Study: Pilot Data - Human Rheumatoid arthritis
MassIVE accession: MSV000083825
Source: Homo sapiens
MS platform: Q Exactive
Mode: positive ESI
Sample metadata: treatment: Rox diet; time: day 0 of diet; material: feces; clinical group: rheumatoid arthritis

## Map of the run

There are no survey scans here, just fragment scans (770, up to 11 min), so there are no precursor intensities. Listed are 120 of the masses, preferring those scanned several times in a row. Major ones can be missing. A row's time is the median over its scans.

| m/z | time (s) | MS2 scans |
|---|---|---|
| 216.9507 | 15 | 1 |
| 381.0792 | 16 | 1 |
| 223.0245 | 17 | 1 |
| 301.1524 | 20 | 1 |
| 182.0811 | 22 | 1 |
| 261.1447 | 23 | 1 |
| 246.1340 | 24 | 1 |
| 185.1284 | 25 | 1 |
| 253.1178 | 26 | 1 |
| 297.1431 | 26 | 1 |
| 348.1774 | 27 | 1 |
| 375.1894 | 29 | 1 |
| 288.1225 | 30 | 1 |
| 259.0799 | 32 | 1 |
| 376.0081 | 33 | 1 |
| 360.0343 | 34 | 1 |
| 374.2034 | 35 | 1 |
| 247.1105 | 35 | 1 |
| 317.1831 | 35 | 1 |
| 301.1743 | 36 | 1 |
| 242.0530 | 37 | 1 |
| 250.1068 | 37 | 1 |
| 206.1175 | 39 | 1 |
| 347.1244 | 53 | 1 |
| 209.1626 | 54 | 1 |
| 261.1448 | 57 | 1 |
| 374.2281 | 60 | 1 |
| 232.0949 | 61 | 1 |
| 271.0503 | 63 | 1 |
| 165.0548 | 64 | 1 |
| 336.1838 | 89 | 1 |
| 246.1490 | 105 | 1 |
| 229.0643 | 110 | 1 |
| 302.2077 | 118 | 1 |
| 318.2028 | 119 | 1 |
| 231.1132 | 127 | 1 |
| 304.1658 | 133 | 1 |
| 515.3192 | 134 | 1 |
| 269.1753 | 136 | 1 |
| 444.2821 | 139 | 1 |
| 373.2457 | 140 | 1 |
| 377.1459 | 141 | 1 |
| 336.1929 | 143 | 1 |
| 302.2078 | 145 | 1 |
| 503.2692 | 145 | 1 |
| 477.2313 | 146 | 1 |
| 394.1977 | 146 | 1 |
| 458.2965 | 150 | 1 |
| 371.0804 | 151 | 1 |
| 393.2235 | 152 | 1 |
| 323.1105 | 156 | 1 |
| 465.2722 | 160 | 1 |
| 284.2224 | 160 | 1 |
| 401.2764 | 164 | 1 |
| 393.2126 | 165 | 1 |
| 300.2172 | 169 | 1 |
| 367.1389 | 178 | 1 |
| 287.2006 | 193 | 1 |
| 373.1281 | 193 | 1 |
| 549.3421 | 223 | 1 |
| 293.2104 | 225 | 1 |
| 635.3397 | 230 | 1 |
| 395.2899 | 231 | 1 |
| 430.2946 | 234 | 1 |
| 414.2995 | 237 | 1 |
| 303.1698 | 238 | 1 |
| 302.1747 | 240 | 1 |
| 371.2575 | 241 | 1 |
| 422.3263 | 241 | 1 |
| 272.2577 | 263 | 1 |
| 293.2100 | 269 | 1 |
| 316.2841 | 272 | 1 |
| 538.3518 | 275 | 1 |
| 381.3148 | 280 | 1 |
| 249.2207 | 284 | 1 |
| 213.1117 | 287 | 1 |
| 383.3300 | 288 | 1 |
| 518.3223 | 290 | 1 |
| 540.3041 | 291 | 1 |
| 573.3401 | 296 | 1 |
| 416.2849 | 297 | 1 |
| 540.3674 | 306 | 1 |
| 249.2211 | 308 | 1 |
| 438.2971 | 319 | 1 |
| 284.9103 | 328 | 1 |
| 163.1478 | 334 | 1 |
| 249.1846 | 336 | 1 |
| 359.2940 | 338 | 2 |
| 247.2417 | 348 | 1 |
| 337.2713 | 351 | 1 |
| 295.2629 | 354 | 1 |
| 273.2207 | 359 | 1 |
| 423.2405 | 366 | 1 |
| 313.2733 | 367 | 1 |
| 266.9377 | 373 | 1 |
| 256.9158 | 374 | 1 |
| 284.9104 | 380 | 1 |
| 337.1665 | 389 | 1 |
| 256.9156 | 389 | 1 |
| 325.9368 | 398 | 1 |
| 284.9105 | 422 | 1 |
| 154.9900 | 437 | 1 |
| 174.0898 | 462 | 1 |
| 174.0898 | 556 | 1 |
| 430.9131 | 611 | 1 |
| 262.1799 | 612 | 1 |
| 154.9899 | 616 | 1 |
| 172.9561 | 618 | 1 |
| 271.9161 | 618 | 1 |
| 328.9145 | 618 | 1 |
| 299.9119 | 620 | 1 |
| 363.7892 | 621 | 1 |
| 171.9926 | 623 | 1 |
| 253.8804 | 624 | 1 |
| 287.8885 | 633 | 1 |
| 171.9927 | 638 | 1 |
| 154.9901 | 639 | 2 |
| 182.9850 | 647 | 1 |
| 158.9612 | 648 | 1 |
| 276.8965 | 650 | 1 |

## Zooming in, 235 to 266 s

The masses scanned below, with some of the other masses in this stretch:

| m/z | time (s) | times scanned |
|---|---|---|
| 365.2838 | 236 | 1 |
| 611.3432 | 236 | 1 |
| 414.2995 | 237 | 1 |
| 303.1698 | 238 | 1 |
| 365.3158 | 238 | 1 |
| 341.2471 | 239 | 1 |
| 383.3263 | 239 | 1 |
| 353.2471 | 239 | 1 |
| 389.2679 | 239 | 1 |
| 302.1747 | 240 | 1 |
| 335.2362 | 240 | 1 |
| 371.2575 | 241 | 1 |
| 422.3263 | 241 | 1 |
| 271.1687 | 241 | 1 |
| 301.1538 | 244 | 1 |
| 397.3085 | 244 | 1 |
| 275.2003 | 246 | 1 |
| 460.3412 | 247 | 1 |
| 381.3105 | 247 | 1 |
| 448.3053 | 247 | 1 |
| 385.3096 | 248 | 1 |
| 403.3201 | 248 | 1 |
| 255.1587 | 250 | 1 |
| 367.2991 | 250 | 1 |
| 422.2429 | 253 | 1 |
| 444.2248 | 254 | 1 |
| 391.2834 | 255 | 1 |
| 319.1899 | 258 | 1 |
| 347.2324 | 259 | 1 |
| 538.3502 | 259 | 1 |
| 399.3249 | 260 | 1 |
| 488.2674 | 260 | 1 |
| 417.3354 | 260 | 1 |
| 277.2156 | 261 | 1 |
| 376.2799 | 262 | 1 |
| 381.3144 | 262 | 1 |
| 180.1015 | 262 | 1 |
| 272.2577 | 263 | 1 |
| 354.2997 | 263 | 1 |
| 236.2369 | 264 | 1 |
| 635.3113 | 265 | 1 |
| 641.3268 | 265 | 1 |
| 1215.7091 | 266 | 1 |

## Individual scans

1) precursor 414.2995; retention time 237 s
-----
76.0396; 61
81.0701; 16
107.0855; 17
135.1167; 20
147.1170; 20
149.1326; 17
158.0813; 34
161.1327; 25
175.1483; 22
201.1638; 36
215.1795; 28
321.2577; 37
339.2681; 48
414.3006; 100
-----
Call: C26H43NO5, seen as [M+H-2H2O]+. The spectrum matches Glycoursodeoxycholic acid, OC1CC2CC(O)CCC2(C)C2CCC3(C)C(C(C)CCC(=O)NCC(=O)O)CCC3C12 (MSI level 2).
Peaks: 76.0396 C2H6NO2+; 81.0701 C6H9+; 107.0855 C8H11+; 135.1167 C10H15+; 147.1170 C11H15+; 149.1326 C11H17+; 158.0813 C7H12NO3+ (*C(C)CCC(=O)NCC(=O)O); 161.1327 C12H17+; 175.1483 C13H19+; 201.1638 C15H21+; 215.1795 C16H23+; 321.2577 C24H33+ loss of C2H7NO3; 339.2681 C24H35O+ loss of C2H5NO2; 414.3006 C26H40NO3+ precursor

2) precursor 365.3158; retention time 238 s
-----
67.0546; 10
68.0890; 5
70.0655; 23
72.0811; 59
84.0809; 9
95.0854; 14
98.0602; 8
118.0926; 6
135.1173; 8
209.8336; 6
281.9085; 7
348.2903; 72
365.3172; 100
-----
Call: Composition C22H41N2O2+; not identified further. (p = 0.99).
Peaks: 67.0546 C5H7+; 70.0655 C4H8N+; 72.0811 C4H10N+; 84.0809 C5H10N+; 95.0854 C7H11+; 98.0602 C5H8NO+; 135.1173 C10H15+; 348.2903 C22H38NO2+ loss of NH3; 365.3172 C22H41N2O2+ precursor

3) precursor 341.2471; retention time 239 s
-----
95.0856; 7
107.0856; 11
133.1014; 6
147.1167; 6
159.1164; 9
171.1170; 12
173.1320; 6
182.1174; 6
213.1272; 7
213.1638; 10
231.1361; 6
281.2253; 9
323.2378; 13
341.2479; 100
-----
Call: Composition C23H33O2+; not identified further. (p = 1.00).
Peaks: 95.0856 C7H11+; 107.0856 C8H11+; 133.1014 C10H13+; 147.1167 C11H15+; 159.1164 C12H15+; 171.1170 C13H15+; 173.1320 C13H17+; 213.1272 C15H17O+; 213.1638 C16H21+; 281.2253 C21H29+ loss of C2H4O2; 323.2378 C23H31O+ loss of H2O; 341.2479 C23H33O2+ precursor

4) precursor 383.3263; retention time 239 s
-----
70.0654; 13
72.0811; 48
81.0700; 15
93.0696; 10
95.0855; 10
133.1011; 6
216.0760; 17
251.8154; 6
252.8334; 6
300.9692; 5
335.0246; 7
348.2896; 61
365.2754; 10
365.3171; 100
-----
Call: Likely formula C22H42N2O3 ([M+H]+, ion C22H43N2O3+). (p = 0.94).
Peaks: 70.0654 C4H8N+; 72.0811 C4H10N+; 81.0700 C6H9+; 93.0696 C7H9+; 95.0855 C7H11+; 133.1011 C10H13+; 348.2896 C22H38NO2+ loss of H2O + NH3; 365.3171 C22H41N2O2+ loss of H2O

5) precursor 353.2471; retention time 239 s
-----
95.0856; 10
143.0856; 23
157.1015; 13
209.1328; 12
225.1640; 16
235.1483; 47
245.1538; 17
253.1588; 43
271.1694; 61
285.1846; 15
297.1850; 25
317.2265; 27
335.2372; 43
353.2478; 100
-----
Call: Composition C24H33O2+; not identified further. (p = 0.99). Class: Steroids and steroid derivatives.
Peaks: 95.0856 C7H11+; 143.0856 C11H11+; 157.1015 C12H13+; 209.1328 C16H17+; 225.1640 C17H21+; 235.1483 C18H19+; 245.1538 C16H21O2+; 253.1588 C18H21O+; 271.1694 C18H23O2+ loss of C6H10; 285.1846 C19H25O2+ loss of C5H8; 297.1850 C20H25O2+ loss of C4H8; 317.2265 C24H29+ loss of 2 H2O; 335.2372 C24H31O+ loss of H2O; 353.2478 C24H33O2+ precursor

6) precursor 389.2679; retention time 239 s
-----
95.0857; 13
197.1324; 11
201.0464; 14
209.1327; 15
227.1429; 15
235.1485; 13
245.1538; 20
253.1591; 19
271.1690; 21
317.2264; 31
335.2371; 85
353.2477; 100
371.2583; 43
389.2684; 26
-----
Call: Composition C24H37O4+; not identified further. (p = 1.00). Class: Steroids and steroid derivatives.
Peaks: 95.0857 C7H11+; 197.1324 C15H17+; 209.1327 C16H17+; 227.1429 C16H19O+; 245.1538 C16H21O2+; 271.1690 C18H23O2+; 317.2264 C24H29+; 335.2371 C24H31O+ loss of 3 H2O; 353.2477 C24H33O2+ loss of 2 H2O; 371.2583 C24H35O3+ loss of H2O; 389.2684 C24H37O4+ precursor

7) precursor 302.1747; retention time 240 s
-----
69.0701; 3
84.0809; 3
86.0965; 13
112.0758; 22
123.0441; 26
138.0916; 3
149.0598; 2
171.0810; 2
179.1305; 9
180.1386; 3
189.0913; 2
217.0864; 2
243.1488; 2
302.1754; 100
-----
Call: Likely formula C18H23NO3 ([M+H]+, ion C18H24NO3+). (p = 0.95).
Peaks: 69.0701 C5H9+; 84.0809 C5H10N+; 86.0965 C5H12N+; 112.0758 C6H10NO+; 123.0441 C7H7O2+; 138.0916 C8H12NO+; 149.0598 C9H9O2+; 171.0810 C12H11O+; 179.1305 C11H17NO+•; 180.1386 C11H18NO+; 189.0913 C12H13O2+; 217.0864 C13H13O3+ loss of C5H11N; 302.1754 C18H24NO3+ precursor
Structure candidates for C18H23NO3 [M+H]+, most likely first: O=C(C=CC=CCCc1ccc(O)c(O)c1)N1CCCCC1 (in silico) (0.19); none of these (0.81)

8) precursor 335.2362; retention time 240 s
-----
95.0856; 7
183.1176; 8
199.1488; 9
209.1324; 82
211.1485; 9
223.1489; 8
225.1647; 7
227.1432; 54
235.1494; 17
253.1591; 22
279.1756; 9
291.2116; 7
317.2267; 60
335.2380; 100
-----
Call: Best ion formula, uncertain: C24H31O+. Possibly formed in the source. (p = 0.85).
Peaks: 95.0856 C7H11+; 183.1176 C14H15+; 199.1488 C15H19+; 209.1324 C16H17+; 211.1485 C16H19+; 223.1489 C17H19+; 225.1647 C17H21+; 227.1432 C16H19O+; 253.1591 C18H21O+ loss of C6H10; 279.1756 C20H23O+ loss of C4H8; 291.2116 C22H27+ loss of C2H4O; 317.2267 C24H29+ loss of H2O; 335.2380 C24H31O+ precursor

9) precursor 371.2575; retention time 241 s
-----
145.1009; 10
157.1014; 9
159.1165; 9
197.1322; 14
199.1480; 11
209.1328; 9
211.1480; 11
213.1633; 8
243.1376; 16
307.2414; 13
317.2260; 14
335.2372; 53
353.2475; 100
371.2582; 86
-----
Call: Composition C24H35O3+; not identified further. (p = 1.00). Class: Steroids and steroid derivatives.
Peaks: 145.1009 C11H13+; 157.1014 C12H13+; 159.1165 C12H15+; 197.1322 C15H17+; 199.1480 C15H19+; 209.1328 C16H17+; 211.1480 C16H19+; 213.1633 C16H21+; 243.1376 C16H19O2+; 307.2414 C23H31+ loss of CH2O2 + H2O; 317.2260 C24H29+ loss of 3 H2O; 335.2372 C24H31O+ loss of 2 H2O; 353.2475 C24H33O2+ loss of H2O; 371.2582 C24H35O3+ precursor

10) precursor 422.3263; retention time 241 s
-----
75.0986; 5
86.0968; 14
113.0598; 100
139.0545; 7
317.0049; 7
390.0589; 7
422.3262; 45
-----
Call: Best ion formula, uncertain: C25H44NO4+. (p = 0.65).
Peaks: 86.0968 C5H12N+; 113.0598 C6H9O2+; 139.0545 C11H7+; 422.3262 C25H44NO4+ precursor

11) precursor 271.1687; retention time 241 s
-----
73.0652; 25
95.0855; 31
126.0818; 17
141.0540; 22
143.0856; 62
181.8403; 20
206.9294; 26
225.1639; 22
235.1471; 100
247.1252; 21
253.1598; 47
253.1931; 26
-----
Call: Composition C18H23O2+; not identified further. (p = 0.96).
Peaks: 73.0652 C4H9O+; 95.0855 C7H11+; 143.0856 C11H11+; 225.1639 C17H21+ loss of CH2O2; 235.1471 C18H19+ loss of 2 H2O; 253.1598 C18H21O+ loss of H2O
Structure candidates for C18H22O2 [M+H]+, most likely first: 3beta-Hydroxy-5,7,9-estratrien-17-one, CC12CCc3c(ccc4c3CCC(O)C4)C1CCC2=O (0.18); none of these (0.82)

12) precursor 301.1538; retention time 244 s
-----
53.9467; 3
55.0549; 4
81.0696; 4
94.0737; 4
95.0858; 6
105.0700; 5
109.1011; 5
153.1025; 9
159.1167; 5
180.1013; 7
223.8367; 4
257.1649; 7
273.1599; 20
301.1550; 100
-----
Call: Likely formula C17H20N2O3 ([M+H]+, ion C17H21N2O3+). This scan alone may not settle the call. (p = 0.74).
Peaks: 55.0549 C4H7+; 81.0696 C6H9+; 95.0858 C7H11+; 105.0700 C8H9+; 109.1011 C8H13+; 153.1025 C8H13N2O+; 159.1167 C12H15+; 180.1013 C10H14NO2+; 257.1649 C16H21N2O+ loss of CO2; 273.1599 C16H21N2O2+ loss of CO; 301.1550 C17H21N2O3+ precursor

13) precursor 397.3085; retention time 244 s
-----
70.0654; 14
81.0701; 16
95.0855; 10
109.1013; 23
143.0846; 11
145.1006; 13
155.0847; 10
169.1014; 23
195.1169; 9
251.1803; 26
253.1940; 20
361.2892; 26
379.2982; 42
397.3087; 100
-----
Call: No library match. Formula: undetermined. Mass differences fit H2O to 379.2982, 2 H2O to 361.2892. Fragments with one fitting formula: 169.1014 C13H13+, 145.1006 C11H13+, 109.1013 C8H13+, 95.0855 C7H11+, 81.0701 C6H9+, 70.0654 C4H8N+. Commonly read as 70.0654 (proline immonium), though other structures fit.

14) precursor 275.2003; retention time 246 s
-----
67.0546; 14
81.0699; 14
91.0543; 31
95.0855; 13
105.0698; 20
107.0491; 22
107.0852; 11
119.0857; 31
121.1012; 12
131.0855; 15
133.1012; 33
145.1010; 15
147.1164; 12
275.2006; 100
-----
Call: Composition C18H27O2+; not identified further. (p = 1.00).
Peaks: 67.0546 C5H7+; 81.0699 C6H9+; 91.0543 C7H7+; 95.0855 C7H11+; 105.0698 C8H9+; 107.0491 C7H7O+; 107.0852 C8H11+; 119.0857 C9H11+; 121.1012 C9H13+; 131.0855 C10H11+; 133.1012 C10H13+; 145.1010 C11H13+; 147.1164 C11H15+; 275.2006 C18H27O2+ precursor

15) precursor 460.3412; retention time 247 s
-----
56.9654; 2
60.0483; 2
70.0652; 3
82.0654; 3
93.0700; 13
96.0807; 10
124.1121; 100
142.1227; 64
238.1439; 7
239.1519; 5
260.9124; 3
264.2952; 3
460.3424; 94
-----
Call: Composition C28H46NO4+; not identified further. (p = 0.98).
Peaks: 93.0700 C7H9+; 96.0807 C6H10N+; 124.1121 C8H14N+; 142.1227 C8H16NO+; 238.1439 C13H20NO3+; 460.3424 C28H46NO4+ precursor

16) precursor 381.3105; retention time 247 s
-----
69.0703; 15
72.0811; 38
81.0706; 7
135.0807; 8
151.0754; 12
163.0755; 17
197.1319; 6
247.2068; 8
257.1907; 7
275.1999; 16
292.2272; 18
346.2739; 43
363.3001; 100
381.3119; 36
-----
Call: Likely formula C22H40N2O3 ([M+H]+, ion C22H41N2O3+). (p = 0.93).
Peaks: 69.0703 C5H9+; 72.0811 C4H10N+; 81.0706 C6H9+; 135.0807 C9H11O+; 151.0754 C9H11O2+; 163.0755 C10H11O2+; 197.1319 C15H17+; 247.2068 C17H27O+; 292.2272 C18H30NO2+ loss of C4H11NO; 346.2739 C22H36NO2+ loss of H2O + NH3; 363.3001 C22H39N2O2+ loss of H2O; 381.3119 C22H41N2O3+ precursor

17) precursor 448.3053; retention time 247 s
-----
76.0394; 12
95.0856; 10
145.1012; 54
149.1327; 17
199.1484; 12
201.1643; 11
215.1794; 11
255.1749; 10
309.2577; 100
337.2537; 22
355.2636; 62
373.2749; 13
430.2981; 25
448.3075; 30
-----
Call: Composition C26H42NO5+; not identified further. (p = 1.00).
Peaks: 76.0394 C2H6NO2+; 95.0856 C7H11+; 145.1012 C11H13+; 149.1327 C11H17+; 199.1484 C15H19+; 201.1643 C15H21+; 215.1794 C16H23+; 255.1749 C18H23O+; 309.2577 C23H33+; 337.2537 C24H33O+; 355.2636 C24H35O2+ loss of C2H7NO3; 373.2749 C24H37O3+ loss of C2H5NO2; 448.3075 C26H42NO5+ precursor

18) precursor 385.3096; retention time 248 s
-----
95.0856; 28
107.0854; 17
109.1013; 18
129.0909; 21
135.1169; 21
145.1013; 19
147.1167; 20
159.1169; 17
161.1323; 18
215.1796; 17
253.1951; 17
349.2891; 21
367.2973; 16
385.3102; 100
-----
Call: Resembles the [M+H-H2O]+ spectrum of 24-oxocholesterol (LMST01010133) (CC(C)C(=O)CCC(C)C1CCC2C3CC=C4CC(O)CCC4(C)C3CCC12C, m/z 383.3308); the precursor differs by +O -CH2. 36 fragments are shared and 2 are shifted. That gives C26H41O2+. The link is tentative.
Peaks: 95.0856 C7H11+; 107.0854 C8H11+; 109.1013 C8H13+; 129.0909 C7H13O2+; 135.1169 C10H15+; 145.1013 C11H13+; 147.1167 C11H15+; 159.1169 C12H15+; 161.1323 C12H17+; 215.1796 C16H23+; 253.1951 C19H25+; 385.3102 C26H41O2+ precursor

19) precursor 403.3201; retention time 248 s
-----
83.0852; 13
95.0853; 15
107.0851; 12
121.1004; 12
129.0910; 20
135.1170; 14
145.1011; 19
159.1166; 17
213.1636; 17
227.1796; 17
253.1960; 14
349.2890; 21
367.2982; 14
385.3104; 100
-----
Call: Composition C26H43O3+; not identified further. (p = 1.00).
Peaks: 83.0852 C6H11+; 95.0853 C7H11+; 107.0851 C8H11+; 121.1004 C9H13+; 129.0910 C7H13O2+; 135.1170 C10H15+; 145.1011 C11H13+; 159.1166 C12H15+; 213.1636 C16H21+; 227.1796 C17H23+; 349.2890 C26H37+ loss of 3 H2O; 367.2982 C26H39O+ loss of 2 H2O; 385.3104 C26H41O2+ loss of H2O

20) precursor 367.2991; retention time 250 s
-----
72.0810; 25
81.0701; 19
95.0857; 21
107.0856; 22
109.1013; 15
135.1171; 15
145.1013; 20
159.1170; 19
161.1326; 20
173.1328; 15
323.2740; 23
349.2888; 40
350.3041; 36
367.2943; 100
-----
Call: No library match. Formula: undetermined. Mass differences fit H2O to 349.2888. Fragments with one fitting formula: 173.1328 C13H17+, 161.1326 C12H17+, 159.1170 C12H15+, 145.1013 C11H13+, 135.1171 C10H15+, 109.1013 C8H13+, 107.0856 C8H11+, 95.0857 C7H11+, 81.0701 C6H9+, 72.0810 C4H10N+.

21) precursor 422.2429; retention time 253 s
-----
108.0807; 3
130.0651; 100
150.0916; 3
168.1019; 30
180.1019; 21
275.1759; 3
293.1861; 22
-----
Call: Likely formula C25H31N3O3 ([M+H]+, ion C25H32N3O3+). (p = 0.90).
Peaks: 130.0651 C9H8N+; 168.1019 C9H14NO2+; 180.1019 C10H14NO2+; 293.1861 C16H25N2O3+

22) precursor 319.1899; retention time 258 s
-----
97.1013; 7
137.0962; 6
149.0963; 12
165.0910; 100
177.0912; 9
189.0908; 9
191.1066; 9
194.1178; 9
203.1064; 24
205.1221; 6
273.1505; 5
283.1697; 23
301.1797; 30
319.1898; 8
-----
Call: Composition C19H27O4+; not identified further. (p = 1.00).
Peaks: 97.1013 C7H13+; 137.0962 C9H13O+; 149.0963 C10H13O+; 165.0910 C10H13O2+; 177.0912 C11H13O2+; 189.0908 C12H13O2+; 191.1066 C12H15O2+; 203.1064 C13H15O2+; 205.1221 C13H17O2+; 283.1697 C19H23O2+ loss of 2 H2O; 301.1797 C19H25O3+ loss of H2O; 319.1898 C19H27O4+ precursor

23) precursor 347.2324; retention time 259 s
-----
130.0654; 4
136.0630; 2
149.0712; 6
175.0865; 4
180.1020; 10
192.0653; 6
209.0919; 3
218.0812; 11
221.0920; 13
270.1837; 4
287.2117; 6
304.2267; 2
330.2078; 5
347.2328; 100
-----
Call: Likely formula C20H30N2O3 ([M+H]+, ion C20H31N2O3+). (p = 0.87).
Peaks: 130.0654 C9H8N+; 136.0630 C7H8N2O+•; 149.0712 C8H9N2O+; 175.0865 C10H11N2O+; 180.1020 C10H14NO2+; 192.0653 C10H10NO3+; 209.0919 C10H13N2O3+; 218.0812 C12H12NO3+; 221.0920 C11H13N2O3+; 287.2117 C18H27N2O+ loss of C2H4O2; 304.2267 C19H30NO2+ loss of HNCO; 330.2078 C20H28NO3+ loss of NH3; 347.2328 C20H31N2O3+ precursor

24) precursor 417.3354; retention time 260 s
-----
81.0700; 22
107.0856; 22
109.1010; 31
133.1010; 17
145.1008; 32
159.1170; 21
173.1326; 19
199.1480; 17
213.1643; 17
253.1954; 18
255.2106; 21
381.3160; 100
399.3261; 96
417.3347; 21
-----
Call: Composition C27H45O3+; not identified further. (p = 1.00). Class: Steroids and steroid derivatives.
Peaks: 81.0700 C6H9+; 107.0856 C8H11+; 109.1010 C8H13+; 133.1010 C10H13+; 145.1008 C11H13+; 159.1170 C12H15+; 173.1326 C13H17+; 199.1480 C15H19+; 213.1643 C16H21+; 255.2106 C19H27+; 381.3160 C27H41O+ loss of 2 H2O; 399.3261 C27H43O2+ loss of H2O; 417.3347 C27H45O3+ precursor

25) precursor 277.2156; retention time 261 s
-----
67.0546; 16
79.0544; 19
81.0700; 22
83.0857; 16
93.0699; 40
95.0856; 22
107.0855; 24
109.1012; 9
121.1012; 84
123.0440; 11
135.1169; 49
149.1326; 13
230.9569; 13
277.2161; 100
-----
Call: Composition C18H29O2+; not identified further. (p = 1.00).
Peaks: 67.0546 C5H7+; 79.0544 C6H7+; 81.0700 C6H9+; 83.0857 C6H11+; 93.0699 C7H9+; 95.0856 C7H11+; 107.0855 C8H11+; 109.1012 C8H13+; 121.1012 C9H13+; 123.0440 C7H7O2+; 135.1169 C10H15+; 149.1326 C11H17+; 277.2161 C18H29O2+ precursor

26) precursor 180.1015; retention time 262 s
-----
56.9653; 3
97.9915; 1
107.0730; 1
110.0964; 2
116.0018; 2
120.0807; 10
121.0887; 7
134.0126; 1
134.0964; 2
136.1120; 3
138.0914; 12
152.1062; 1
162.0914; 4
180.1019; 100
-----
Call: Composition C10H14NO2+; not identified further. (p = 0.99).
Peaks: 110.0964 C7H12N+ loss of C3H2O2; 120.0807 C8H10N+ loss of C2H4O2; 121.0887 C8H11N+•; 134.0964 C9H12N+ loss of CH2O2; 136.1120 C9H14N+ loss of CO2; 138.0914 C8H12NO+ loss of C2H2O; 152.1062 C9H14NO+ loss of CO; 162.0914 C10H12NO+ loss of H2O; 180.1019 C10H14NO2+ precursor

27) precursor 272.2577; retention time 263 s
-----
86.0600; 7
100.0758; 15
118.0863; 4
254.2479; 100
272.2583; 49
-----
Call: Likely formula C16H33NO2 ([M+H]+, ion C16H34NO2+). (p = 0.81).
Peaks: 86.0600 C4H8NO+; 100.0758 C5H10NO+; 254.2479 C16H32NO+ loss of H2O; 272.2583 C16H34NO2+ precursor
Structure candidates for C16H33NO2 [M+H]+, most likely first: CCCCCCCCCCCCN1CCOC(O)C1 (in silico) (0.11); none of these (0.89)

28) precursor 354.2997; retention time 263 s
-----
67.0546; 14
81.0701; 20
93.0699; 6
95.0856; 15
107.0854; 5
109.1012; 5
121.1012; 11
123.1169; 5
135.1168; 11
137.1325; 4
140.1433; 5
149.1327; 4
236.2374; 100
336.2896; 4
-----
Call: Likely formula C21H39NO3 ([M+H]+, ion C21H40NO3+). (p = 0.90).
Peaks: 67.0546 C5H7+; 81.0701 C6H9+; 93.0699 C7H9+; 95.0856 C7H11+; 107.0854 C8H11+; 109.1012 C8H13+; 121.1012 C9H13+; 123.1169 C9H15+; 135.1168 C10H15+; 137.1325 C10H17+; 140.1433 C9H18N+; 149.1327 C11H17+; 236.2374 C16H30N+; 336.2896 C21H38NO2+ loss of H2O

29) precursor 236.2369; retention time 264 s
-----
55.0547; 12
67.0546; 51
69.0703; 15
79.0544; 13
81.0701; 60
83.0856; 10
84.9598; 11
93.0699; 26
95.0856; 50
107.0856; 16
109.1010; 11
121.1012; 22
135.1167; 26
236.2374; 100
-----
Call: Composition C16H30N+; not identified further. (p = 0.99).
Peaks: 55.0547 C4H7+; 67.0546 C5H7+; 69.0703 C5H9+; 79.0544 C6H7+; 81.0701 C6H9+; 83.0856 C6H11+; 93.0699 C7H9+; 95.0856 C7H11+; 107.0856 C8H11+; 109.1010 C8H13+; 121.1012 C9H13+; 135.1167 C10H15+; 236.2374 C16H30N+ precursor

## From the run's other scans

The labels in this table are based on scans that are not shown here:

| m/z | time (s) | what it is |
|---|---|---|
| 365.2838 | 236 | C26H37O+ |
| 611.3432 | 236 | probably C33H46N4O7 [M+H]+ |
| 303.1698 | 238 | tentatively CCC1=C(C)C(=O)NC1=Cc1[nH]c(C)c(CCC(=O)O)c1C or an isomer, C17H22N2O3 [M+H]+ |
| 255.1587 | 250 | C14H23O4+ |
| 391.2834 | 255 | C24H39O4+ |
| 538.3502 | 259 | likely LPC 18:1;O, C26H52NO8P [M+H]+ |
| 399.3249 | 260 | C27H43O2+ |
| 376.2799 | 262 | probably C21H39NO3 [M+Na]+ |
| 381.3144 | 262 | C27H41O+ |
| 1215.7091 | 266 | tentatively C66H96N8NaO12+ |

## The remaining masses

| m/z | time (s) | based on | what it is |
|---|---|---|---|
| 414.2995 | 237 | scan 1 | putatively Glycoursodeoxycholic acid, C26H43NO5 [M+H-2H2O]+ |
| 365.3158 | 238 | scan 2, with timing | probably [M+H-H2O]+ of the molecule that gives 383.3263 (C22H42N2O3) |
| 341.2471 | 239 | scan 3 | C23H33O2+ |
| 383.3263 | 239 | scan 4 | probably C22H42N2O3 [M+H]+ |
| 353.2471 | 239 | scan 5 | C24H33O2+ |
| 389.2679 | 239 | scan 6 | C24H37O4+ |
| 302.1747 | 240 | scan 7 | probably C18H23NO3 [M+H]+ |
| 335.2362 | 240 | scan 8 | tentatively C24H31O+ |
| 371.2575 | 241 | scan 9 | C24H35O3+ |
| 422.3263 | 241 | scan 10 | tentatively C25H44NO4+ |
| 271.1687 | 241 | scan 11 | C18H23O2+ |
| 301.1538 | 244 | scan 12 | probably C17H20N2O3 [M+H]+ |
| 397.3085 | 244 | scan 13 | unassigned |
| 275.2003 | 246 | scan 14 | C18H27O2+ |
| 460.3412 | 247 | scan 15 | C28H46NO4+ |
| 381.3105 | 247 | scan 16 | probably C22H40N2O3 [M+H]+ |
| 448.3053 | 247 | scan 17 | C26H42NO5+ |
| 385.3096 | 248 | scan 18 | C26H41O2+ |
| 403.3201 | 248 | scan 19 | C26H43O3+ |
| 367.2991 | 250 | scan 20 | unassigned |
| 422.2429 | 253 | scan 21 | probably C25H31N3O3 [M+H]+ |
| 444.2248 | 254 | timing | probably [M+Na]+ of the molecule that gives 422.2429 (C25H31N3O3) |
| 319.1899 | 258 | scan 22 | C19H27O4+ |
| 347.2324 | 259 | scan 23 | probably C20H30N2O3 [M+H]+ |
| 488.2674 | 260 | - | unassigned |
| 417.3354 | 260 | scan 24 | C27H45O3+ |
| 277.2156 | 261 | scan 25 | C18H29O2+ |
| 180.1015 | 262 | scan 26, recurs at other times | C10H14NO2+ (perhaps background, or a peak's tail) |
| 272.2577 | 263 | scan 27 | probably C16H33NO2 [M+H]+ |
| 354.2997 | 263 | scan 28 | probably C21H39NO3 [M+H]+ |
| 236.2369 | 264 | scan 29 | C16H30N+ |
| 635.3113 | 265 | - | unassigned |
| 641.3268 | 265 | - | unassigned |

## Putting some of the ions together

- At 239 s, 2 masses probably come from one molecule, C22H42N2O3: 383.3263 [M+H]+ and 365.3158 [M+H-H2O]+.
- At 253 s, 2 masses probably come from one molecule, C25H31N3O3: 422.2429 [M+H]+ and 444.2248 [M+Na]+.